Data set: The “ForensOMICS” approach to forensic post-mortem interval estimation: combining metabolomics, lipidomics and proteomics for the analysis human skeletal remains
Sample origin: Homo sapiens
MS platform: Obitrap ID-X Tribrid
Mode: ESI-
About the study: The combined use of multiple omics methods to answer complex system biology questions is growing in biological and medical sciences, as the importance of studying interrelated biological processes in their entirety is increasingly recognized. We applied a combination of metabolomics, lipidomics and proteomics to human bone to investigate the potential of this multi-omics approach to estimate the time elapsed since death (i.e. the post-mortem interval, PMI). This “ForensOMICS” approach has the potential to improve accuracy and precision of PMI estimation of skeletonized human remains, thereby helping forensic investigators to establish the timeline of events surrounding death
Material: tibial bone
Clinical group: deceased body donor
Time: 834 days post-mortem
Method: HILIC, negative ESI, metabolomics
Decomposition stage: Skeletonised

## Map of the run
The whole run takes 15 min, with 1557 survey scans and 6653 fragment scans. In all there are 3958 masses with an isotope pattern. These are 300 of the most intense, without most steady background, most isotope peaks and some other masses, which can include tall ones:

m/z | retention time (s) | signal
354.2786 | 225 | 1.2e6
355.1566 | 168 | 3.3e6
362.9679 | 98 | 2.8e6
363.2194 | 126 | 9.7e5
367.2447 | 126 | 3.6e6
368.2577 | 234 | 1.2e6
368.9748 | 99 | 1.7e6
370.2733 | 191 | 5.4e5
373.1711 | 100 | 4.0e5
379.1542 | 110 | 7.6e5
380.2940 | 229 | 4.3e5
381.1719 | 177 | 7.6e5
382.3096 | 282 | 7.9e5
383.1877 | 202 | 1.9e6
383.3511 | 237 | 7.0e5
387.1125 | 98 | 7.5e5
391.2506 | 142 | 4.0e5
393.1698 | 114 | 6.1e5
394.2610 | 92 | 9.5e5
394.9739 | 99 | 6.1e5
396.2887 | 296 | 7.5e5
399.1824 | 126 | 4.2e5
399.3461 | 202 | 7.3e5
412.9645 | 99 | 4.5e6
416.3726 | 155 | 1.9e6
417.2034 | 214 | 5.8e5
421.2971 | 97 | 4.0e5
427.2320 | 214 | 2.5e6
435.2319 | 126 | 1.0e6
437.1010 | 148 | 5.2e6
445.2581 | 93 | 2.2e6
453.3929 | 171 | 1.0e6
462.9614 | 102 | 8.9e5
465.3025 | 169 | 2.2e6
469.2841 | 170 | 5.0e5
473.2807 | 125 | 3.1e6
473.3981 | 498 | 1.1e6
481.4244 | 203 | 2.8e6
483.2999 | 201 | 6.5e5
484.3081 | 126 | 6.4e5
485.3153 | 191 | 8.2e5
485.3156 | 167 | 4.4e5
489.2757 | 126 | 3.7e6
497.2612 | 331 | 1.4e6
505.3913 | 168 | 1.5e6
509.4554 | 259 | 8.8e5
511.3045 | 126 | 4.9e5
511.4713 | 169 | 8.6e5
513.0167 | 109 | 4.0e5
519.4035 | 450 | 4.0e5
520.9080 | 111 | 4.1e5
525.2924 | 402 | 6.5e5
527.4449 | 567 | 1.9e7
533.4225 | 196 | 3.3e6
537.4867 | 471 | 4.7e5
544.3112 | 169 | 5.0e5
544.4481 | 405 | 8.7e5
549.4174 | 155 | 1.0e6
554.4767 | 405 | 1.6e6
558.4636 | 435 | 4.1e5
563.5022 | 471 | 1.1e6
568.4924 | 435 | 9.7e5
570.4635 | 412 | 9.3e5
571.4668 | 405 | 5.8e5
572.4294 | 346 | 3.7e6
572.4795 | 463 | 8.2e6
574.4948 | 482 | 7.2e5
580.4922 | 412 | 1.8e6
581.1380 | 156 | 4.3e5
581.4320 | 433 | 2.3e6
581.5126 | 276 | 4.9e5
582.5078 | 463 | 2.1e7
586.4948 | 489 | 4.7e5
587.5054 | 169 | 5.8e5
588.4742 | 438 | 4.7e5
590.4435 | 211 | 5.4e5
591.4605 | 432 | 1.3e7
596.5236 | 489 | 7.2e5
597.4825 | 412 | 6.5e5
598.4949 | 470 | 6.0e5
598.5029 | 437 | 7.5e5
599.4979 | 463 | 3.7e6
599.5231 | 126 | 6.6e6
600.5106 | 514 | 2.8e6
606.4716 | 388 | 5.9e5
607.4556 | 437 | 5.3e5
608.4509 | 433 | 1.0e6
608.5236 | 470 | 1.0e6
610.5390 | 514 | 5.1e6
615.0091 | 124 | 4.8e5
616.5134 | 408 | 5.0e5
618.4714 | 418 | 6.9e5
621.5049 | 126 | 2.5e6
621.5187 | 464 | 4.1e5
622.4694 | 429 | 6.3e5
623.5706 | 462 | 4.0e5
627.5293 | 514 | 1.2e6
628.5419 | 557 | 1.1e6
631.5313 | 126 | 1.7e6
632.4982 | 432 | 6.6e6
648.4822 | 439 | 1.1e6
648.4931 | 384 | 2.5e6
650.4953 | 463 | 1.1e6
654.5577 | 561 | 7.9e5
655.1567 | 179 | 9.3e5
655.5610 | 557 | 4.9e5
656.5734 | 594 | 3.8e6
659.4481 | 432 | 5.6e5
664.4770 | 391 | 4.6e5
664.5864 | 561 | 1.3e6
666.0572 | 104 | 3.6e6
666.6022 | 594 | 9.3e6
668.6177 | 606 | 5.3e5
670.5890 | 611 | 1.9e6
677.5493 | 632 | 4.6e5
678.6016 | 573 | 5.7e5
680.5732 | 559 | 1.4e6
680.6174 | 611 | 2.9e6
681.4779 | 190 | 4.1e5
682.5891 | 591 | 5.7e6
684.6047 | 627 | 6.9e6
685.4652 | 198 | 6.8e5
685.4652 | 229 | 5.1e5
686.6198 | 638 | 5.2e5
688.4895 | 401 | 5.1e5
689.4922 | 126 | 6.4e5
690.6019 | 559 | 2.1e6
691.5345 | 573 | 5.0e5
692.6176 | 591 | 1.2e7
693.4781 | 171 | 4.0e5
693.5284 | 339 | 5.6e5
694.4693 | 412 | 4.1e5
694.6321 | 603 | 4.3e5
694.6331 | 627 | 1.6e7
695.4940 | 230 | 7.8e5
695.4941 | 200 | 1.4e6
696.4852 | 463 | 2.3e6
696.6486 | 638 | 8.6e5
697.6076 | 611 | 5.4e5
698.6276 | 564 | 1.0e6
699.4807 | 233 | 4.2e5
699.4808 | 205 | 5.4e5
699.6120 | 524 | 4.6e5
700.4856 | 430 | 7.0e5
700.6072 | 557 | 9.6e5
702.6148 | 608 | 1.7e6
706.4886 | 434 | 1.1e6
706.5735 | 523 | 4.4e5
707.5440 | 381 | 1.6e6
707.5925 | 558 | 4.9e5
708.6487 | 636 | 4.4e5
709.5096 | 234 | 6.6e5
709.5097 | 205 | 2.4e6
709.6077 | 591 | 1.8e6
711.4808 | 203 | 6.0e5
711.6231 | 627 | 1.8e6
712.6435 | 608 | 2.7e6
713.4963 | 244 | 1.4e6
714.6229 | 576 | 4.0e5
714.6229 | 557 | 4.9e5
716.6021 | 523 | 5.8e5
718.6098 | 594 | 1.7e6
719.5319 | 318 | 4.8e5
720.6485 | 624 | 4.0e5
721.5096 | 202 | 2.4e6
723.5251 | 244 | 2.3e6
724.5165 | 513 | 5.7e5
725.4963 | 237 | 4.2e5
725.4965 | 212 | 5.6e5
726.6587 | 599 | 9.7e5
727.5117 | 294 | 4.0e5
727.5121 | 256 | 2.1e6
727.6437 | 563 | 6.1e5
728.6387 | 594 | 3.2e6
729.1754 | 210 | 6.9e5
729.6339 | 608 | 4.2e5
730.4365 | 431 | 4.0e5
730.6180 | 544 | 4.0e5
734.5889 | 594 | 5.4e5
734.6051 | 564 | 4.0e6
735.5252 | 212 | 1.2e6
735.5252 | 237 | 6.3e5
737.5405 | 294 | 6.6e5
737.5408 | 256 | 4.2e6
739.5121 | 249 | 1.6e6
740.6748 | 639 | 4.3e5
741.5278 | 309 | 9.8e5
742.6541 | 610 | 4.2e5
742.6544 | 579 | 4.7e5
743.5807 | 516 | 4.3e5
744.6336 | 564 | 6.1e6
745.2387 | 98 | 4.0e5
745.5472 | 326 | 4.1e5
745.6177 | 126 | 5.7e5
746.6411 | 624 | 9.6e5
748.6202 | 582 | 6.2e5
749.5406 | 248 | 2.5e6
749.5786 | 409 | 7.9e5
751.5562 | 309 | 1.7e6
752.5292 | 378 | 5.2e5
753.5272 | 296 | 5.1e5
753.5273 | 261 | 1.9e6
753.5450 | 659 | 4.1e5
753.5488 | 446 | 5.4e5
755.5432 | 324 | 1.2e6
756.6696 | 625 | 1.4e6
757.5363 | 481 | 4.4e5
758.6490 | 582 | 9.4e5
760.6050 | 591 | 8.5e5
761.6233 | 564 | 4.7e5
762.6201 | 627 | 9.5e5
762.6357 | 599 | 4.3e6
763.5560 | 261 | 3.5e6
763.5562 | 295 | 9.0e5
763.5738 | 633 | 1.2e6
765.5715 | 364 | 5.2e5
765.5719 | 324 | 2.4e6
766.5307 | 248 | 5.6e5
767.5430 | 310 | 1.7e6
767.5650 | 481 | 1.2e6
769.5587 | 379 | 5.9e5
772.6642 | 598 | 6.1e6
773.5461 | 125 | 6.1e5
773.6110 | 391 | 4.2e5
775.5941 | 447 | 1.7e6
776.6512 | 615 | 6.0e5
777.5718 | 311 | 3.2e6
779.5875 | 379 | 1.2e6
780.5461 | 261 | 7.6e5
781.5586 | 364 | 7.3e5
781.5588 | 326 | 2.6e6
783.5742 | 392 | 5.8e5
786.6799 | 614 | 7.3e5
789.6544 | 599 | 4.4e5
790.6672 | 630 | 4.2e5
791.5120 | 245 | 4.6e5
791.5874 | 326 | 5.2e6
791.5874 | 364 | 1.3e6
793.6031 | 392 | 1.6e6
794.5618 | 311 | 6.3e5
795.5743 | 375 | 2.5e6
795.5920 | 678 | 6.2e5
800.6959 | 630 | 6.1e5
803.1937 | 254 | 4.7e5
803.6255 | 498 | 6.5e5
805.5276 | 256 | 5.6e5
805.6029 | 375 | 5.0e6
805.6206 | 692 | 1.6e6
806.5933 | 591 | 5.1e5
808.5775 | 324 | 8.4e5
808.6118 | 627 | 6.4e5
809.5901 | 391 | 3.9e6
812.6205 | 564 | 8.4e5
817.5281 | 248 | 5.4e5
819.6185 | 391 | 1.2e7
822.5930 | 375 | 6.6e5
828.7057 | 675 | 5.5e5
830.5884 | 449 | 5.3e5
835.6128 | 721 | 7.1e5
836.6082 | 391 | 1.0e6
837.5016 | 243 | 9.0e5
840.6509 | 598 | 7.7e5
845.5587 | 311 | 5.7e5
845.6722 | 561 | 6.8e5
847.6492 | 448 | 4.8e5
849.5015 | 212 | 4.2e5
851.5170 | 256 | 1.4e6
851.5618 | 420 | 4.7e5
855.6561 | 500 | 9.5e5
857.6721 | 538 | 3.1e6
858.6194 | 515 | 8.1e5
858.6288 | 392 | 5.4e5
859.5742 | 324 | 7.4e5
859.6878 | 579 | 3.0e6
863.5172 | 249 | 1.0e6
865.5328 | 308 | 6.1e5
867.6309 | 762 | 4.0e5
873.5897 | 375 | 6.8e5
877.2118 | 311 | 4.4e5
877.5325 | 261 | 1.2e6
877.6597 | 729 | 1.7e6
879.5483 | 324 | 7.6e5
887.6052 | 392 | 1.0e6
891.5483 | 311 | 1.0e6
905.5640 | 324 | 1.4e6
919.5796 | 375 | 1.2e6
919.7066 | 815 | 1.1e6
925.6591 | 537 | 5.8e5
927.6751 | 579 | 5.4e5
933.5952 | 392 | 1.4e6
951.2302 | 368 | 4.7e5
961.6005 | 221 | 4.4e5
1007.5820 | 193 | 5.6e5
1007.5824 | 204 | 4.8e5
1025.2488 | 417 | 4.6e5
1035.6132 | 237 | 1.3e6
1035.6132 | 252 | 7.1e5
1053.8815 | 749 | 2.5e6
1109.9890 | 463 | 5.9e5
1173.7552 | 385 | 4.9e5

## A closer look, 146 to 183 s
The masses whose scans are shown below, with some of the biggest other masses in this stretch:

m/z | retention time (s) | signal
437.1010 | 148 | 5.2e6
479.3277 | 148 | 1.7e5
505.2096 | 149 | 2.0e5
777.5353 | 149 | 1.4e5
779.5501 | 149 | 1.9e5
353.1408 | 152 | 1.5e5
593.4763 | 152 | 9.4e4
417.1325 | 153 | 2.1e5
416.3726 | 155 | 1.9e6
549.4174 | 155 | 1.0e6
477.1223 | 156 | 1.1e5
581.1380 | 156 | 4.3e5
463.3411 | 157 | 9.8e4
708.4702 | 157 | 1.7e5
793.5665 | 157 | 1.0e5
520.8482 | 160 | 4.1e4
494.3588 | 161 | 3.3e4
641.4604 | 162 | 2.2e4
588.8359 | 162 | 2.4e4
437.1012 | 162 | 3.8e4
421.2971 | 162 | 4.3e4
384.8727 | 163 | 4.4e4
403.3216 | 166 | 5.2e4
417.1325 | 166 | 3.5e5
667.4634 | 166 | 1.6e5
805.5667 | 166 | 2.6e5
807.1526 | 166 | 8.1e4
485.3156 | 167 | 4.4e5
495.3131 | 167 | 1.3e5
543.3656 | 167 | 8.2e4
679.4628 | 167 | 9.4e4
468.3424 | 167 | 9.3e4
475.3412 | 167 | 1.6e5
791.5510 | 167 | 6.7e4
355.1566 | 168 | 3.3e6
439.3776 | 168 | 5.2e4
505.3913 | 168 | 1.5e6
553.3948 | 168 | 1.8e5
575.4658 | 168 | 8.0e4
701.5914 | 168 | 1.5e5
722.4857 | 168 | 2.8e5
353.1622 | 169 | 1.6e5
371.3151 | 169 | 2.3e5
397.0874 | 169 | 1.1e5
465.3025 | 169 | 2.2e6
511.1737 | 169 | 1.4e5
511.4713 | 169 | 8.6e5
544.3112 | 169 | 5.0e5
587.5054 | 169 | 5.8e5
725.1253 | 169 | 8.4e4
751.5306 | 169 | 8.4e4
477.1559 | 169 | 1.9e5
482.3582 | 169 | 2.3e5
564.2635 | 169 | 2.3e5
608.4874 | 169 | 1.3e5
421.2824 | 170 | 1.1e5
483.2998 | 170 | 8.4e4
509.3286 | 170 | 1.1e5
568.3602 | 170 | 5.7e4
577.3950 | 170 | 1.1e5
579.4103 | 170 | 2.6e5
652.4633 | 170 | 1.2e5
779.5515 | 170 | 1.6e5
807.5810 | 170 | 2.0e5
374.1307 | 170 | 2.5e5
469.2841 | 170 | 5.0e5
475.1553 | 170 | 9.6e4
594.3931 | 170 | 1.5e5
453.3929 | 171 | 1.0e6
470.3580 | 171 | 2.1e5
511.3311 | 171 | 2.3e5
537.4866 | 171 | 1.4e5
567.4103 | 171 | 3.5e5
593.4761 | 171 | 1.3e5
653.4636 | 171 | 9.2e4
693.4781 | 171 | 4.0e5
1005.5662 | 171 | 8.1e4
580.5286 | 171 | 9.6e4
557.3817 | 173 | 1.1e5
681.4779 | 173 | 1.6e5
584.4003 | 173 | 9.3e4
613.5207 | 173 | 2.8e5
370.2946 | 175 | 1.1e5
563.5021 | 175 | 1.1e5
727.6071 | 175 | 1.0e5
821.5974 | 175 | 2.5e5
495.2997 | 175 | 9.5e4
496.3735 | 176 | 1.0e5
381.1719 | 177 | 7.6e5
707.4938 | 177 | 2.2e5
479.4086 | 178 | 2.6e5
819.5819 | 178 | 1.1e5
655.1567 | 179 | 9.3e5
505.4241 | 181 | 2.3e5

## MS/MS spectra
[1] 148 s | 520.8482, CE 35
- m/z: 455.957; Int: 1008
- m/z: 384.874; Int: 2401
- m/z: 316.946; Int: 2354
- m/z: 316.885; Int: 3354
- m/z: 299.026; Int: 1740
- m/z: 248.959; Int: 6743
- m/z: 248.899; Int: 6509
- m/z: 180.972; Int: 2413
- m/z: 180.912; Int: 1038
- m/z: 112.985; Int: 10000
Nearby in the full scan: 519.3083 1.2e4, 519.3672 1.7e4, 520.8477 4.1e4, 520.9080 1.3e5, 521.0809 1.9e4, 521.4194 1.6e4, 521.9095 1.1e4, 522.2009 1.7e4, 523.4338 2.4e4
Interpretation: Likely inorganic or metal-containing ion. The spectrum may be mixed.

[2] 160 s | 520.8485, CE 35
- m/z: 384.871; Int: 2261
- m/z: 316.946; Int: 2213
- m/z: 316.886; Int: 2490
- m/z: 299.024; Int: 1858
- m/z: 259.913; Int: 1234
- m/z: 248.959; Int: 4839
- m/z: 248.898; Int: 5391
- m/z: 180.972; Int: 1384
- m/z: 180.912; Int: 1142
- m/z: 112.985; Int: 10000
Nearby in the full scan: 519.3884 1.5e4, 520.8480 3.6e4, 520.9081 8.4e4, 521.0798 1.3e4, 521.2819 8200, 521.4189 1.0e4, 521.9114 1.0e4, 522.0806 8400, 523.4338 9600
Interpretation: Likely inorganic or metal-containing ion. The spectrum may be mixed.

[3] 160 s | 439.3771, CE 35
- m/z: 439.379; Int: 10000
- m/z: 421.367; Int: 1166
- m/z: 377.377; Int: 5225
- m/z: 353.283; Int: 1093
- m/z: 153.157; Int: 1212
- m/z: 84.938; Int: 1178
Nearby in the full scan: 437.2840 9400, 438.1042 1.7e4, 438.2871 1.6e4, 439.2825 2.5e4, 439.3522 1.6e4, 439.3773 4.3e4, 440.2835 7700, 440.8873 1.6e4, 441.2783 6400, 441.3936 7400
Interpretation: Best ion formula, uncertain: C27H51O4-. Class: Fatty Acyls.
Peaks: m/z 439.379 C27H51O4- (precursor); m/z 421.367 C27H49O3-; m/z 377.377 C26H49O-
Candidates for C27H52O4 [M-H]-, with the chance of each: heptacosanedioic acid, O=C(O)CCCCCCCCCCCCCCCCCCCCCCCCCC(=O)O (18%); 2,3-diethyltricosanedioic acid, CCC(CCCCCCCCCCCCCCCCCCCC(=O)O)C(CC)C(=O)O (6%); other (76%)

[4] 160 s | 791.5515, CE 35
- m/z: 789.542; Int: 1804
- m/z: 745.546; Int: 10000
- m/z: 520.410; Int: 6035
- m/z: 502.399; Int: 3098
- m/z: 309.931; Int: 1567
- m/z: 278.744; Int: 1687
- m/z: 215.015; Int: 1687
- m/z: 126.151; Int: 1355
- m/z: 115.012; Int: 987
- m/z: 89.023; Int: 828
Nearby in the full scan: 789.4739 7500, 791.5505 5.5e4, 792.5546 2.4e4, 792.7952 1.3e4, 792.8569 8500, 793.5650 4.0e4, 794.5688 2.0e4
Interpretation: Losses from the precursor: CH2O2 to 745.546.

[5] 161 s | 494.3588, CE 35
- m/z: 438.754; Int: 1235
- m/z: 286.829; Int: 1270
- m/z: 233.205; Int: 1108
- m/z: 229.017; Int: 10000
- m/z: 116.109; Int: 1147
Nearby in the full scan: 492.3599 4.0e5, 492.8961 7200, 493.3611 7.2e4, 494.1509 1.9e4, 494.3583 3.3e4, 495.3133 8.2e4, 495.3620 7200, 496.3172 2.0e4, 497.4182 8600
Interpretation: Formula candidates: C25H53NO6P-, score 0.33.

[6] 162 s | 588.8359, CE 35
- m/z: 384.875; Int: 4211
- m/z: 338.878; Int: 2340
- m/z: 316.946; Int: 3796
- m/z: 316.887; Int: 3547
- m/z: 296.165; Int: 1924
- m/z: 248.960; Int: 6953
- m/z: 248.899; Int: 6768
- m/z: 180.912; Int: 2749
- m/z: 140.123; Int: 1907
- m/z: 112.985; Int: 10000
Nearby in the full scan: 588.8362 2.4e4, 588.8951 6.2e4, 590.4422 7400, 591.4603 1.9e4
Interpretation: Likely inorganic or metal-containing ion. The spectrum may be mixed.

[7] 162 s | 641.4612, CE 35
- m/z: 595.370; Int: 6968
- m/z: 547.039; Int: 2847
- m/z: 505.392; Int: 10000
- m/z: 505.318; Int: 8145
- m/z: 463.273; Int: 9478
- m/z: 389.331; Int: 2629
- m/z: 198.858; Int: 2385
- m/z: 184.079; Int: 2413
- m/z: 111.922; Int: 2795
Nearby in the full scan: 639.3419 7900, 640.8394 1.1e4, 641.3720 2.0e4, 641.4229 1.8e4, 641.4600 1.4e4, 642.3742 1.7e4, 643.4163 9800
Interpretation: Composition C36H65O9-; not identified further. A better scan would help confirm this. Some main peaks are unassigned, so the spectrum may be mixed. The spectrum may be mixed.

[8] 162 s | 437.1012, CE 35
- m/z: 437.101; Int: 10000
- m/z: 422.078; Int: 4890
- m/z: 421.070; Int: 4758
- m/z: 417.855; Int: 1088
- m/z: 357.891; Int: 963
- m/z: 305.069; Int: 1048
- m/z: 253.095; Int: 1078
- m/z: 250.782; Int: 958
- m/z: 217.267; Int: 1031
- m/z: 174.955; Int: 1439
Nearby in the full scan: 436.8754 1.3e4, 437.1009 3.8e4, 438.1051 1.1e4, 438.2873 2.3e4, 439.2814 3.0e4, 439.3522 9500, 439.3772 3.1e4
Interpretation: Formula candidates: C19H21N2O8S-, score 0.11.

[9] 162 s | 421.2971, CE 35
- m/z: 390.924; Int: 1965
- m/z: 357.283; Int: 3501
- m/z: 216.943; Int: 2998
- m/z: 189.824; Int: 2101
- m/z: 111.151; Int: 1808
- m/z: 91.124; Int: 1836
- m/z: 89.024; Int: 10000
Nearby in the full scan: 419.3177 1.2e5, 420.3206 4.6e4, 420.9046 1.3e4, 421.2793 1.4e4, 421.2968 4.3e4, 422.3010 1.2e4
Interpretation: Formula candidates: C22H45O5S-, score 0.11. Losses from the precursor: CH2O2 + H2O to 357.283.

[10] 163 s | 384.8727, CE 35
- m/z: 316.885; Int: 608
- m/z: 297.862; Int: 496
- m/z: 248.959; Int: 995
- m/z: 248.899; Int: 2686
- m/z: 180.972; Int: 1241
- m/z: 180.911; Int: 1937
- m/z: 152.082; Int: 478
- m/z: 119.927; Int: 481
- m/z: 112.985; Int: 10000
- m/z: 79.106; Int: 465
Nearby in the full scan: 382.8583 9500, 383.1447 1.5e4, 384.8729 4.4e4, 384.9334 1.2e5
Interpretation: Likely inorganic or metal-containing ion. The spectrum may be mixed.

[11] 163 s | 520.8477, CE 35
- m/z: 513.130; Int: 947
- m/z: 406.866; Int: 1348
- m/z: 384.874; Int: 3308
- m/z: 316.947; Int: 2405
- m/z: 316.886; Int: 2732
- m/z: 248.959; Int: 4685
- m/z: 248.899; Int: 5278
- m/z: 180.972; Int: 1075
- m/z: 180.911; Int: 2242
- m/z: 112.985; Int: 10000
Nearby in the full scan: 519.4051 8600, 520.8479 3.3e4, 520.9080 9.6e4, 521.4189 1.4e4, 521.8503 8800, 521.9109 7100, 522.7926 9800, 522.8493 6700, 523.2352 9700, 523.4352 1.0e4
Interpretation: Likely inorganic or metal-containing ion. The spectrum may be mixed.

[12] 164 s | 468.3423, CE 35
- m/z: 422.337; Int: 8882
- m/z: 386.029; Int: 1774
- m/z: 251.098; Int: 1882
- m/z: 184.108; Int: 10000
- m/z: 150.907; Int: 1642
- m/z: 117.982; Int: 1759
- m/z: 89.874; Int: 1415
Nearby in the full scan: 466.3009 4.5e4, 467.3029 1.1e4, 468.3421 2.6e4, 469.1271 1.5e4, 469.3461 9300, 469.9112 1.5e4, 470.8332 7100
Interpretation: Best ion formula, uncertain: C25H46N3O5-.
Peaks: m/z 422.337 C24H44N3O3-; m/z 184.108 C8H14N3O2-

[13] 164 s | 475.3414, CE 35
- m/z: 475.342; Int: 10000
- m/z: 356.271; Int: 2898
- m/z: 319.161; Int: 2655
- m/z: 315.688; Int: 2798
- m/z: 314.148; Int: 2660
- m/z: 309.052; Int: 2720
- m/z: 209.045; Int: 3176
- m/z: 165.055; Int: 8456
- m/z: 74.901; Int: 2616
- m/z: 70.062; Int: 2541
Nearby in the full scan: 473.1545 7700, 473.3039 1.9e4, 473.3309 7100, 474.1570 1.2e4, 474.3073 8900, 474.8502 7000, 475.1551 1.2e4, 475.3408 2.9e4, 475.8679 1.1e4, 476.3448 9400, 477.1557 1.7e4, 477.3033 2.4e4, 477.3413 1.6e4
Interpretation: Best ion formula, uncertain: C29H47O5-. The spectrum may be mixed.

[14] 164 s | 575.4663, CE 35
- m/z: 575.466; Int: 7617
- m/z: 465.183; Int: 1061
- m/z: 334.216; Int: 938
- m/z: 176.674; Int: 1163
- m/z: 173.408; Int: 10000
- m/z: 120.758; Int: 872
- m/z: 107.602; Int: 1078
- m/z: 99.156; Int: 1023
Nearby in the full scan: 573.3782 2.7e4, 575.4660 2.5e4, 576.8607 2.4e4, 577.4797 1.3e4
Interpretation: Best ion formula, uncertain: C36H63O5-. A better scan would help confirm this. Some main peaks are unassigned, so the spectrum may be mixed.

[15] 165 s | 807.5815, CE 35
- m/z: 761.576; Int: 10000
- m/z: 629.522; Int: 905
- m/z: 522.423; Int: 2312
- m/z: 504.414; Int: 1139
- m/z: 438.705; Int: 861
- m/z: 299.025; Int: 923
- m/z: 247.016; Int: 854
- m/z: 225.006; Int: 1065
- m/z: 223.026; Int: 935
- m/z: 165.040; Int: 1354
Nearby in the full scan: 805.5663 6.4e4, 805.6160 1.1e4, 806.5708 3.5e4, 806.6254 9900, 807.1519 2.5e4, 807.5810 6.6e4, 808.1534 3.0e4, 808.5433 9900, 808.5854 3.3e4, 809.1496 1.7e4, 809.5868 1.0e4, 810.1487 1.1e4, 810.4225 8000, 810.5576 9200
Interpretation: Losses from the precursor: CH2O2 to 761.576.

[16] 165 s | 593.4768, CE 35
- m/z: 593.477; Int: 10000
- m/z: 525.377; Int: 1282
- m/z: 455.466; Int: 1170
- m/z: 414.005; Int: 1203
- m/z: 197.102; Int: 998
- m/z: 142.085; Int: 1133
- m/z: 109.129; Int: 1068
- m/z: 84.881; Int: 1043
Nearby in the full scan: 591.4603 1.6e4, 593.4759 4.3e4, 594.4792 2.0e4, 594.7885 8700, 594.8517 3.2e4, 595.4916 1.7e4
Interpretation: Best ion formula, uncertain: C36H65O6-. A better scan would help confirm this.

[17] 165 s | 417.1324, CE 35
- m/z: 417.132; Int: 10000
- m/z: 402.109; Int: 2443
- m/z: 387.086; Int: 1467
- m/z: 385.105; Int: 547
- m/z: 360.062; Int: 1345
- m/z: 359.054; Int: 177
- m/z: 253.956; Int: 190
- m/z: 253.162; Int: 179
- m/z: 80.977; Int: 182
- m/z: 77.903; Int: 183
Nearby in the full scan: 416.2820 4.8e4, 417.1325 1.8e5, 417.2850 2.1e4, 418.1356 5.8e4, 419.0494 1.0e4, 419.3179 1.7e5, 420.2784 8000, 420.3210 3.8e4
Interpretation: Best ion formula, uncertain: C25H21O6-.
Peaks: m/z 417.132 C25H21O6- (precursor); m/z 387.086 C23H15O6-; m/z 385.105 C24H17O5-; m/z 359.054 C21H11O6-
Candidates for C25H22O6 [M-H]-, with the chance of each: CC1(C)C=Cc2c(cc3oc4c(c(=O)c3c2O)CC2c3c-4ccc(O)c3OC2(C)C)O1 (in silico) (10%); other (90%)

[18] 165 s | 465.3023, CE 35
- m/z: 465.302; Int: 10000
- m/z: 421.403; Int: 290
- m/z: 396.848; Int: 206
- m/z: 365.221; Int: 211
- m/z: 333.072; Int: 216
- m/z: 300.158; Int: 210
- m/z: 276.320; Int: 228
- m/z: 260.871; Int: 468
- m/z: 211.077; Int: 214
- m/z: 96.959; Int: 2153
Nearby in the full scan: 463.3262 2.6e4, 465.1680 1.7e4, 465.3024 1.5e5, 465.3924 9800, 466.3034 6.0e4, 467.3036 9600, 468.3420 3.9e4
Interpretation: [M-H]- of C27H46O4S; a weak lead is cholesterol sulfate, CC(C)CCCC(C)C1CCC2C3CC=C4CC(OS(=O)(=O)O)CCC4(C)C3CCC12C or something close to it. Class: Steroids and steroid derivatives.
Peaks: m/z 465.302 C27H45O4S- (precursor); m/z 96.959 HO4S-
Candidates for C27H46O4S [M-H]-, with the chance of each: cholesterol sulfate, CC(C)CCCC(C)C1CCC2C3CC=C4CC(OS(=O)(=O)O)CCC4(C)C3CCC12C (47%); other (53%)

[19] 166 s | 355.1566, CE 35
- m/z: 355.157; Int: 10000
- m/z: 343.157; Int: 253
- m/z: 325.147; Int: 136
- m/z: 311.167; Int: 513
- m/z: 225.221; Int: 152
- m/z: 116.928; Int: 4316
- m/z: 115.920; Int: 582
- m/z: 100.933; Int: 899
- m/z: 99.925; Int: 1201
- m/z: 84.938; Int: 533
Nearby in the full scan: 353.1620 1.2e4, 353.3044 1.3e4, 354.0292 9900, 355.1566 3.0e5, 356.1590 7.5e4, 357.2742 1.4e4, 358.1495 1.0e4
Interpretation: Probably not a sample metabolite as such: iron adduct ion, FeC17H31O4-.

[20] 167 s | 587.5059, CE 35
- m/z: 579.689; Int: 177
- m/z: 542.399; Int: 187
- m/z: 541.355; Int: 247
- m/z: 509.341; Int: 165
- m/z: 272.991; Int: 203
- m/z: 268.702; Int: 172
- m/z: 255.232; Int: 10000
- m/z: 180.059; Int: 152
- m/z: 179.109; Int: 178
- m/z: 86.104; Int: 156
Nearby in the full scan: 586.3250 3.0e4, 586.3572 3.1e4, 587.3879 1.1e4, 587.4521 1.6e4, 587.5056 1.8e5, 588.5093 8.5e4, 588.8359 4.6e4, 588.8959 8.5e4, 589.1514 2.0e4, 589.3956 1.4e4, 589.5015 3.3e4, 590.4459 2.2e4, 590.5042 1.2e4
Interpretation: Best ion formula, uncertain: C38H67O4-. A better scan would help confirm this.
Peaks: m/z 255.232 C16H31O2-
Candidates for C38H68O4 [M-H]-, with the chance of each: 9-hexadecanoyloxydocosa-10,13,16-trienoic acid, CCCCCC=CCC=CCC=CC(CCCCCCCC(=O)O)OC(=O)CCCCCCCCCCCCCCC (18%); other (82%)

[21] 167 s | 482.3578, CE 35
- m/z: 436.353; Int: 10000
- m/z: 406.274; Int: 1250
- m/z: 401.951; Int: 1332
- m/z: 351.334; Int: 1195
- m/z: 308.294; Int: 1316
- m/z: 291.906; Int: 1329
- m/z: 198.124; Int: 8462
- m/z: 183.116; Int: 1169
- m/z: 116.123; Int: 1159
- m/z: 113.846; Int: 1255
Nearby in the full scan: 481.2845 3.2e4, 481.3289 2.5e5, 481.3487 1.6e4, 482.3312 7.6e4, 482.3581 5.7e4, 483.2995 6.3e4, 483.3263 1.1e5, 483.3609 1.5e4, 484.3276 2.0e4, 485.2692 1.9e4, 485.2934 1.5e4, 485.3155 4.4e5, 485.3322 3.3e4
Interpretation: Best ion formula, uncertain: C26H48N3O5-. Class: Carboxylic acids and derivatives. A better scan would help confirm this. The spectrum may be mixed.
Peaks: m/z 436.353 C25H46N3O3-; m/z 351.334 C22H43N2O-; m/z 308.294 C20H38NO-; m/z 198.124 C9H16N3O2-; m/z 183.116 C14H15-

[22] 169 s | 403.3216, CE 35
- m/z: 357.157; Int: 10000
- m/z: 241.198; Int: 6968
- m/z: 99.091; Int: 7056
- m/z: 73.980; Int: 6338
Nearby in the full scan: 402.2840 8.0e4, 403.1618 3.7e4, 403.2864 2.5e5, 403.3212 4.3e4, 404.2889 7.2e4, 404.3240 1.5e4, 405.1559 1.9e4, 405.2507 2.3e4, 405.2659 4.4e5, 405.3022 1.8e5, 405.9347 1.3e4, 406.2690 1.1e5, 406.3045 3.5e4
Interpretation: Best ion formula, uncertain: C26H43O3-. This ion alone may not settle the call. Some main peaks are unassigned, so the spectrum may be mixed. The spectrum may be mixed.

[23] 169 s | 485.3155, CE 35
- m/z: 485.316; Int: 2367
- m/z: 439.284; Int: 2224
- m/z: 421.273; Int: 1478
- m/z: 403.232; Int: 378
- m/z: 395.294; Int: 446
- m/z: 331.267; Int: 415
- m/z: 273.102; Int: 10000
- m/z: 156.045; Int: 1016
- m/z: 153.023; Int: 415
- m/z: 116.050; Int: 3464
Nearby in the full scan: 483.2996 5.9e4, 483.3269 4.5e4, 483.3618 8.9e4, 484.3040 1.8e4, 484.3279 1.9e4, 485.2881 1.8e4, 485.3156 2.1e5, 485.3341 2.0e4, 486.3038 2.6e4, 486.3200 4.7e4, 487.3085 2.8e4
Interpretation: Formula candidates: C32H41N2O2-, score 0.37.

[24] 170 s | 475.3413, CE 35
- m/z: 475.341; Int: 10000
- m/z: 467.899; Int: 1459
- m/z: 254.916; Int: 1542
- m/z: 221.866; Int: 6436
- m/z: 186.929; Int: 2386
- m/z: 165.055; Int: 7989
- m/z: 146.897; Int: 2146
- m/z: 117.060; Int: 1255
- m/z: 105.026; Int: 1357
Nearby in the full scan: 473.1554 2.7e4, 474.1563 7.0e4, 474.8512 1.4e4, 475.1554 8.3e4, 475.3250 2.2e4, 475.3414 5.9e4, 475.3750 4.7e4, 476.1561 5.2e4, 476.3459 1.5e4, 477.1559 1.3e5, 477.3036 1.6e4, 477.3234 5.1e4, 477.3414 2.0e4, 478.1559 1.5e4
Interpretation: Best ion formula, uncertain: C29H47O5-. A better scan would help confirm this. The spectrum may be mixed.

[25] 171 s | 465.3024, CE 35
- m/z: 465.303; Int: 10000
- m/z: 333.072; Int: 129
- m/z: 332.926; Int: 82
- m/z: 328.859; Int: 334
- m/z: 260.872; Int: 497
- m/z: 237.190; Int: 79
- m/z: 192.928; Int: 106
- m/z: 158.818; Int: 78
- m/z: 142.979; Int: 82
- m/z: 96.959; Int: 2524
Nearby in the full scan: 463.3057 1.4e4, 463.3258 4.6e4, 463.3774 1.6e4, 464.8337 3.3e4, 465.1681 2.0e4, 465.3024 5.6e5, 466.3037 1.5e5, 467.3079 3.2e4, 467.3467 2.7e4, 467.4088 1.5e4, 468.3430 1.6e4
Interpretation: [M-H]- of C27H46O4S; a weak lead is cholesterol sulfate, CC(C)CCCC(C)C1CCC2C3CC=C4CC(OS(=O)(=O)O)CCC4(C)C3CCC12C or something close to it.
Peaks: m/z 465.303 C27H45O4S- (precursor); m/z 96.959 HO4S-
Candidates for C27H46O4S [M-H]-, with the chance of each: cholesterol sulfate, CC(C)CCCC(C)C1CCC2C3CC=C4CC(OS(=O)(=O)O)CCC4(C)C3CCC12C (28%); CC(CCC(C)(C)C)C1CCC2C3CC=C4CC(OS(=O)(=O)O)CCC4(C)C3CCC12C (3%); other (69%)

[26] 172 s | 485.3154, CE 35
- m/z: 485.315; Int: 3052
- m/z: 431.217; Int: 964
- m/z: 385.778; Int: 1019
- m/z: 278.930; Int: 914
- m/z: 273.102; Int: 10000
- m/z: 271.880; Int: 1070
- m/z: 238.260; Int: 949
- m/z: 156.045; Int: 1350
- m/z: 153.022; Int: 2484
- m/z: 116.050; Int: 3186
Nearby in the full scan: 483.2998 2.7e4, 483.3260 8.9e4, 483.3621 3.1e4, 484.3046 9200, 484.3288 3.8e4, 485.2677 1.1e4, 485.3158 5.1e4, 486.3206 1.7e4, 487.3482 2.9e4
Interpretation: Formula candidates: C32H41N2O2-, score 0.23.

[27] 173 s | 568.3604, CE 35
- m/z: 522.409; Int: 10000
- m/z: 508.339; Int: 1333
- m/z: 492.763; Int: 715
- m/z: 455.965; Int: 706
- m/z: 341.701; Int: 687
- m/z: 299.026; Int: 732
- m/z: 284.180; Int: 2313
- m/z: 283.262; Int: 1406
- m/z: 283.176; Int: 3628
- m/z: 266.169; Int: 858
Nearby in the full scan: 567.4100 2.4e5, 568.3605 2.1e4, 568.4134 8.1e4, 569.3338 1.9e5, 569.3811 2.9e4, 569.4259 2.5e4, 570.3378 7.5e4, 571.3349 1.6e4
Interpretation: Composition C27H55NO9P-; not identified further. Some main peaks are unassigned, so the spectrum may be mixed. The spectrum may be mixed.

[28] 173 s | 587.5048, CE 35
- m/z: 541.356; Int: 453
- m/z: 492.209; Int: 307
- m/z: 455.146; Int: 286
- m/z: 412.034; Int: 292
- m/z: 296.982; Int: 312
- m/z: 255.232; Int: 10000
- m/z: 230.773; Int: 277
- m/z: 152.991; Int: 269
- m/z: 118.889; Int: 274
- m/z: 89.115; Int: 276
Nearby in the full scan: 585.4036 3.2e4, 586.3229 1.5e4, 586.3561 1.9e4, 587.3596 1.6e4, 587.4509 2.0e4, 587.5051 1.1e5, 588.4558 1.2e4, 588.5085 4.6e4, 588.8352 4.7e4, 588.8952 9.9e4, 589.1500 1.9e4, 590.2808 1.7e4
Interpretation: Best ion formula, uncertain: C38H67O4-.
Peaks: m/z 255.232 C16H31O2-

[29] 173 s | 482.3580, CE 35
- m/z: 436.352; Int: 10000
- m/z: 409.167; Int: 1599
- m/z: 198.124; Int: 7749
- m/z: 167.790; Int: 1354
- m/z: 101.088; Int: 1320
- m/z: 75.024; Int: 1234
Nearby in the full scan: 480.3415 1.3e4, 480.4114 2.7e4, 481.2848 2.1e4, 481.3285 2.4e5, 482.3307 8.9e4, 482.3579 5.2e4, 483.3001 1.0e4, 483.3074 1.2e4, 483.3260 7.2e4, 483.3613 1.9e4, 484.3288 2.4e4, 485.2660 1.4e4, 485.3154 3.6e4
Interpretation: Best ion formula, uncertain: C26H48N3O5-. Class: Carboxylic acids and derivatives. A better scan would help confirm this. The spectrum may be mixed.
Peaks: m/z 436.352 C25H46N3O3-; m/z 198.124 C9H16N3O2-

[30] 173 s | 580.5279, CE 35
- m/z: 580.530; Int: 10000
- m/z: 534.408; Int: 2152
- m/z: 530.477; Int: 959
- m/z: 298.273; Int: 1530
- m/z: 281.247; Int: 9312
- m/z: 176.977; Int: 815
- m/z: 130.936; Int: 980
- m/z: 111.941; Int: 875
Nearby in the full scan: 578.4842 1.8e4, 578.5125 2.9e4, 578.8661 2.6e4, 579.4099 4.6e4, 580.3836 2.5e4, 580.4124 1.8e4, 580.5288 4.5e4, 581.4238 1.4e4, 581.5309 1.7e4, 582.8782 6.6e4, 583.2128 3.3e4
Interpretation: Best ion formula, uncertain: C36H70NO4-. A better scan would help confirm this.
Peaks: m/z 580.530 C36H70NO4- (precursor); m/z 298.273 C18H36NO2-; m/z 281.247 C18H33O2-

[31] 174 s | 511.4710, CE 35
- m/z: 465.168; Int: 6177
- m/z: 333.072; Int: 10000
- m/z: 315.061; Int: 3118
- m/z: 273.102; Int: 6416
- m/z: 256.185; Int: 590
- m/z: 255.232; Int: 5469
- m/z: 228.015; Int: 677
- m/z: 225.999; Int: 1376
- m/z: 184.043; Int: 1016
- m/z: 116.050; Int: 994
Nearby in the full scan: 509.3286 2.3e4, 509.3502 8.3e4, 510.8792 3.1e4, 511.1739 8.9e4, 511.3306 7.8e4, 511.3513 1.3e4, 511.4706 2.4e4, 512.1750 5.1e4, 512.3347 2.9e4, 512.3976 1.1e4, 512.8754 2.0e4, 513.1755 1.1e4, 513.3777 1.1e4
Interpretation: Composition C32H63O4-; not identified further. A better scan would help confirm this. Some main peaks are unassigned, so the spectrum may be mixed. The spectrum may be mixed.

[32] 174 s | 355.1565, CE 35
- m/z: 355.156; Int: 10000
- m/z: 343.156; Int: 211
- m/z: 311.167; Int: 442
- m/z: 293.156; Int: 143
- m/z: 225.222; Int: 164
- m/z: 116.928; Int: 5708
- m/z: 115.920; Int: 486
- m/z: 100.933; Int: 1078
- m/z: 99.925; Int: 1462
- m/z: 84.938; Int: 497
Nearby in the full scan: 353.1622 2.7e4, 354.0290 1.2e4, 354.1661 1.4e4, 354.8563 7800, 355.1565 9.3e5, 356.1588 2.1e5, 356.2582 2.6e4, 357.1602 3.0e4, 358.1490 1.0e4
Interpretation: Probably not a sample metabolite as such: iron adduct ion, FeC17H31O4-.

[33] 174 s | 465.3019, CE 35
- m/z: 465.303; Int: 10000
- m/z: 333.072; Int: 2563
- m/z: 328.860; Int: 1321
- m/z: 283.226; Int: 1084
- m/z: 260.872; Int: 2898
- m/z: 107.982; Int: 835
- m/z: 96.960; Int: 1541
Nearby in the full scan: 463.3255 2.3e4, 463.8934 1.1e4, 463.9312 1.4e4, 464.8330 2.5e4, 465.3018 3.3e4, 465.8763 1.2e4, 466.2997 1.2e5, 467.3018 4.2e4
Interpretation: Best ion formula, uncertain: C27H45O4S-. The spectrum may be mixed.

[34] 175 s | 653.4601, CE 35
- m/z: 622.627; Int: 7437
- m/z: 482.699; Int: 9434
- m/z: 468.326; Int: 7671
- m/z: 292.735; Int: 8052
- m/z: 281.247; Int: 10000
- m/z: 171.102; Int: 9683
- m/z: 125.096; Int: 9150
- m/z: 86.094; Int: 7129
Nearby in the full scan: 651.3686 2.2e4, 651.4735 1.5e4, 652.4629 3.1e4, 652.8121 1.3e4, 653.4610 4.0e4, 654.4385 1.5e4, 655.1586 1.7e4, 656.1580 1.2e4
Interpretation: Composition C37H65O9-; not identified further. Class: Glycerolipids. A better scan would help confirm this.
Peaks: m/z 281.247 C18H33O2-; m/z 171.102 C9H15O3-; m/z 125.096 C8H13O-

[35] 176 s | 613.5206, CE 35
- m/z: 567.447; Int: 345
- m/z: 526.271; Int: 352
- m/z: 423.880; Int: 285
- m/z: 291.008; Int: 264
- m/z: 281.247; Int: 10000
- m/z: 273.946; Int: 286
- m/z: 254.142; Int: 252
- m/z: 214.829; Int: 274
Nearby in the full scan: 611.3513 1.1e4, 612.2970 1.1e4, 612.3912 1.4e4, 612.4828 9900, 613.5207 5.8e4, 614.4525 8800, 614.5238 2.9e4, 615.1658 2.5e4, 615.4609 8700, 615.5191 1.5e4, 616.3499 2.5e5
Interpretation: Best ion formula, uncertain: C40H69O4-.
Peaks: m/z 281.247 C18H33O2-

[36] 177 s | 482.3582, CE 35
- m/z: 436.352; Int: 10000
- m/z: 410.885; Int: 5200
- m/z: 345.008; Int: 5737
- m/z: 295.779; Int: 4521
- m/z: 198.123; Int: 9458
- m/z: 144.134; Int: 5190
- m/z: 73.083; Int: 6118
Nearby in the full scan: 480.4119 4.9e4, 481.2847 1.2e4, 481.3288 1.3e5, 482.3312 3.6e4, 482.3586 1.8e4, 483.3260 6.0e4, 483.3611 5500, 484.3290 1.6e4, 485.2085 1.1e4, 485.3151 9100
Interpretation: Best ion formula, uncertain: C26H48N3O5-. A better scan would help confirm this. Some main peaks are unassigned, so the spectrum may be mixed. The spectrum may be mixed.

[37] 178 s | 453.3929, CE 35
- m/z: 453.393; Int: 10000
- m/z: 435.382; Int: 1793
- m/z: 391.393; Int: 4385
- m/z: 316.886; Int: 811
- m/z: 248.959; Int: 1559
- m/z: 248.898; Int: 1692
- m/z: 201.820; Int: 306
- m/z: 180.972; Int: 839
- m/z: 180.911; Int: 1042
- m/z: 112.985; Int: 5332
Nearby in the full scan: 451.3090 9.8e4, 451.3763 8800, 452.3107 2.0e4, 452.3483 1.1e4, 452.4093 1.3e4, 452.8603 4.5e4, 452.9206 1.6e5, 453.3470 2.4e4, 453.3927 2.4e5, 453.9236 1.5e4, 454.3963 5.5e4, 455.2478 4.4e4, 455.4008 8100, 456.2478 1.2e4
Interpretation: C28H53O4-; most likely C28H54O4 as [M-H]-. No structure assigned. The spectrum may be mixed.

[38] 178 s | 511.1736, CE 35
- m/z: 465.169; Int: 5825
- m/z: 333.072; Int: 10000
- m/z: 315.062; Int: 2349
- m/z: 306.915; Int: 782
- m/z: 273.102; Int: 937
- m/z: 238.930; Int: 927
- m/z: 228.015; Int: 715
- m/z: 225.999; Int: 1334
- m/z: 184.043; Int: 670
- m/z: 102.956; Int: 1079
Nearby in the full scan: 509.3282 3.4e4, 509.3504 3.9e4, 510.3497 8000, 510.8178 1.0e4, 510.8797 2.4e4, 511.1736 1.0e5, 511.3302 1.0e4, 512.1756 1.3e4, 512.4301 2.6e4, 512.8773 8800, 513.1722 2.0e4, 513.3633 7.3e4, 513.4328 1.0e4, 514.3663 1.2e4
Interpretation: Formula candidates: C27H31N2O4S2-, score 0.08. Losses from the precursor: CH2O2 to 465.169.

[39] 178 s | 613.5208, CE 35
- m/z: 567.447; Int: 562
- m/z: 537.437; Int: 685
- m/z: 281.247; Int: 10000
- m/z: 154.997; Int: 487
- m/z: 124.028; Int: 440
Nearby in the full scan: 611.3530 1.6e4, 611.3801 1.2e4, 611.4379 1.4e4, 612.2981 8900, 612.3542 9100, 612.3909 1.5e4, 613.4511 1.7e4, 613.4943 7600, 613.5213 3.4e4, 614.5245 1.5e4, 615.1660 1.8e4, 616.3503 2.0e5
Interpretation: Best ion formula, uncertain: C40H69O4-.
Peaks: m/z 281.247 C18H33O2-

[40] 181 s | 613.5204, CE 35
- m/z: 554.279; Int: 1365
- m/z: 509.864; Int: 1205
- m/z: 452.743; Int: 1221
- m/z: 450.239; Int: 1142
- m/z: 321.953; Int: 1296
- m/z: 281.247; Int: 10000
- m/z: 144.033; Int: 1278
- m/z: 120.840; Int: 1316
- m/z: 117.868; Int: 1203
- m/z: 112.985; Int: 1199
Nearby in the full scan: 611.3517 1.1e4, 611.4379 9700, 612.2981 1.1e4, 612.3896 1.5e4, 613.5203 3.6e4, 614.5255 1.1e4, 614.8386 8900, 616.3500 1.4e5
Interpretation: Best ion formula, uncertain: C40H69O4-. A better scan would help confirm this. Some main peaks are unassigned, so the spectrum may be mixed.

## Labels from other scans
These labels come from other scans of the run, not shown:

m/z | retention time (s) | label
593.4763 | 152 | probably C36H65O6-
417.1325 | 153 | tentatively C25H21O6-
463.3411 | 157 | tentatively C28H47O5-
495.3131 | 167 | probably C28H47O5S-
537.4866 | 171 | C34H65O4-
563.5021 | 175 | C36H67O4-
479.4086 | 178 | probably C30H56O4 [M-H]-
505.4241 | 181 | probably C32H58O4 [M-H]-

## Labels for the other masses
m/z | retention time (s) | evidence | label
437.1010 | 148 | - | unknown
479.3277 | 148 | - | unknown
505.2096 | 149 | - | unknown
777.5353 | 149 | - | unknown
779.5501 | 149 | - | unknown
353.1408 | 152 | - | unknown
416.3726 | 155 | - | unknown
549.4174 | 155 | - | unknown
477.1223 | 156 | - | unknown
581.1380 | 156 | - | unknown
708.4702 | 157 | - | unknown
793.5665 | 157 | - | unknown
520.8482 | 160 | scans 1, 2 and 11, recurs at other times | probably an inorganic or metal-containing ion (perhaps background, or a peak's tail)
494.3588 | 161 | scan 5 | unknown
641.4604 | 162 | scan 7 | probably C36H65O9- (the spectrum may be mixed)
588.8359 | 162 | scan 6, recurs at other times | probably an inorganic or metal-containing ion (perhaps background, or a peak's tail)
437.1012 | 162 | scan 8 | unknown
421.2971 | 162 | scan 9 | unknown
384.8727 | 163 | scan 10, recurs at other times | probably an inorganic or metal-containing ion (perhaps background, or a peak's tail)
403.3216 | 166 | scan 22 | tentatively C26H43O3- (the spectrum may be mixed)
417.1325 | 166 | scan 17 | tentatively C25H21O6-
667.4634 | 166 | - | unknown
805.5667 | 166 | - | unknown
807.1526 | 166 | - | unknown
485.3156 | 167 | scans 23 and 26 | unknown
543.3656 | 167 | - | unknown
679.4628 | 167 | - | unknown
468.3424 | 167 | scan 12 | tentatively C25H46N3O5-
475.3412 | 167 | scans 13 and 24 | tentatively C29H47O5- (the spectrum may be mixed)
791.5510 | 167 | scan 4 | unknown
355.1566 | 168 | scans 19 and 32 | probably an iron adduct ion
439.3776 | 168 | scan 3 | tentatively C27H51O4-
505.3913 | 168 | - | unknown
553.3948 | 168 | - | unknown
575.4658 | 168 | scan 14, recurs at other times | tentatively C36H63O5- (the spectrum may be mixed) (perhaps background, or a peak's tail)
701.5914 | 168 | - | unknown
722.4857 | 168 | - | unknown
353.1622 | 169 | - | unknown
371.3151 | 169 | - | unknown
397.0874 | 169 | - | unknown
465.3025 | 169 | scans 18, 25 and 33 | tentatively cholesterol sulfate or an isomer, C27H46O4S [M-H]-
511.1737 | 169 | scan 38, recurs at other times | unknown (perhaps background, or a peak's tail)
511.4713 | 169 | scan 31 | probably C32H63O4- (the spectrum may be mixed)
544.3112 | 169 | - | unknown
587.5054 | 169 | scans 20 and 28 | tentatively C38H67O4-
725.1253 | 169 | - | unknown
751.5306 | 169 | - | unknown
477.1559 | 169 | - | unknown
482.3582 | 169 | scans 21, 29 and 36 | tentatively C26H48N3O5- (the spectrum may be mixed)
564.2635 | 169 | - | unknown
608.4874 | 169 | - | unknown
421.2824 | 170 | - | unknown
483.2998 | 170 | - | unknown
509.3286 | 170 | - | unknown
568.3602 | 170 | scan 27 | probably C27H55NO9P- (the spectrum may be mixed)
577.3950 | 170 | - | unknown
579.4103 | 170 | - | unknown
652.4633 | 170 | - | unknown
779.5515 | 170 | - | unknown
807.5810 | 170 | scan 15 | unknown
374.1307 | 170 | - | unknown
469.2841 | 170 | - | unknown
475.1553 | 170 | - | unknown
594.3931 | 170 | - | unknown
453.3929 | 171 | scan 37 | probably C28H54O4 [M-H]- (the spectrum may be mixed)
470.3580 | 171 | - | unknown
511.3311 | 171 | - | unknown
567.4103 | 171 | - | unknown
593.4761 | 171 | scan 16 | tentatively C36H65O6-
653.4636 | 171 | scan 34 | probably C37H65O9-
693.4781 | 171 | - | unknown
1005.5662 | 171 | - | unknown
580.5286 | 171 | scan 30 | tentatively C36H70NO4-
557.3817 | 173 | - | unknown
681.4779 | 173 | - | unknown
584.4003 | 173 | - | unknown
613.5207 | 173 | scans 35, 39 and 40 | tentatively C40H69O4-
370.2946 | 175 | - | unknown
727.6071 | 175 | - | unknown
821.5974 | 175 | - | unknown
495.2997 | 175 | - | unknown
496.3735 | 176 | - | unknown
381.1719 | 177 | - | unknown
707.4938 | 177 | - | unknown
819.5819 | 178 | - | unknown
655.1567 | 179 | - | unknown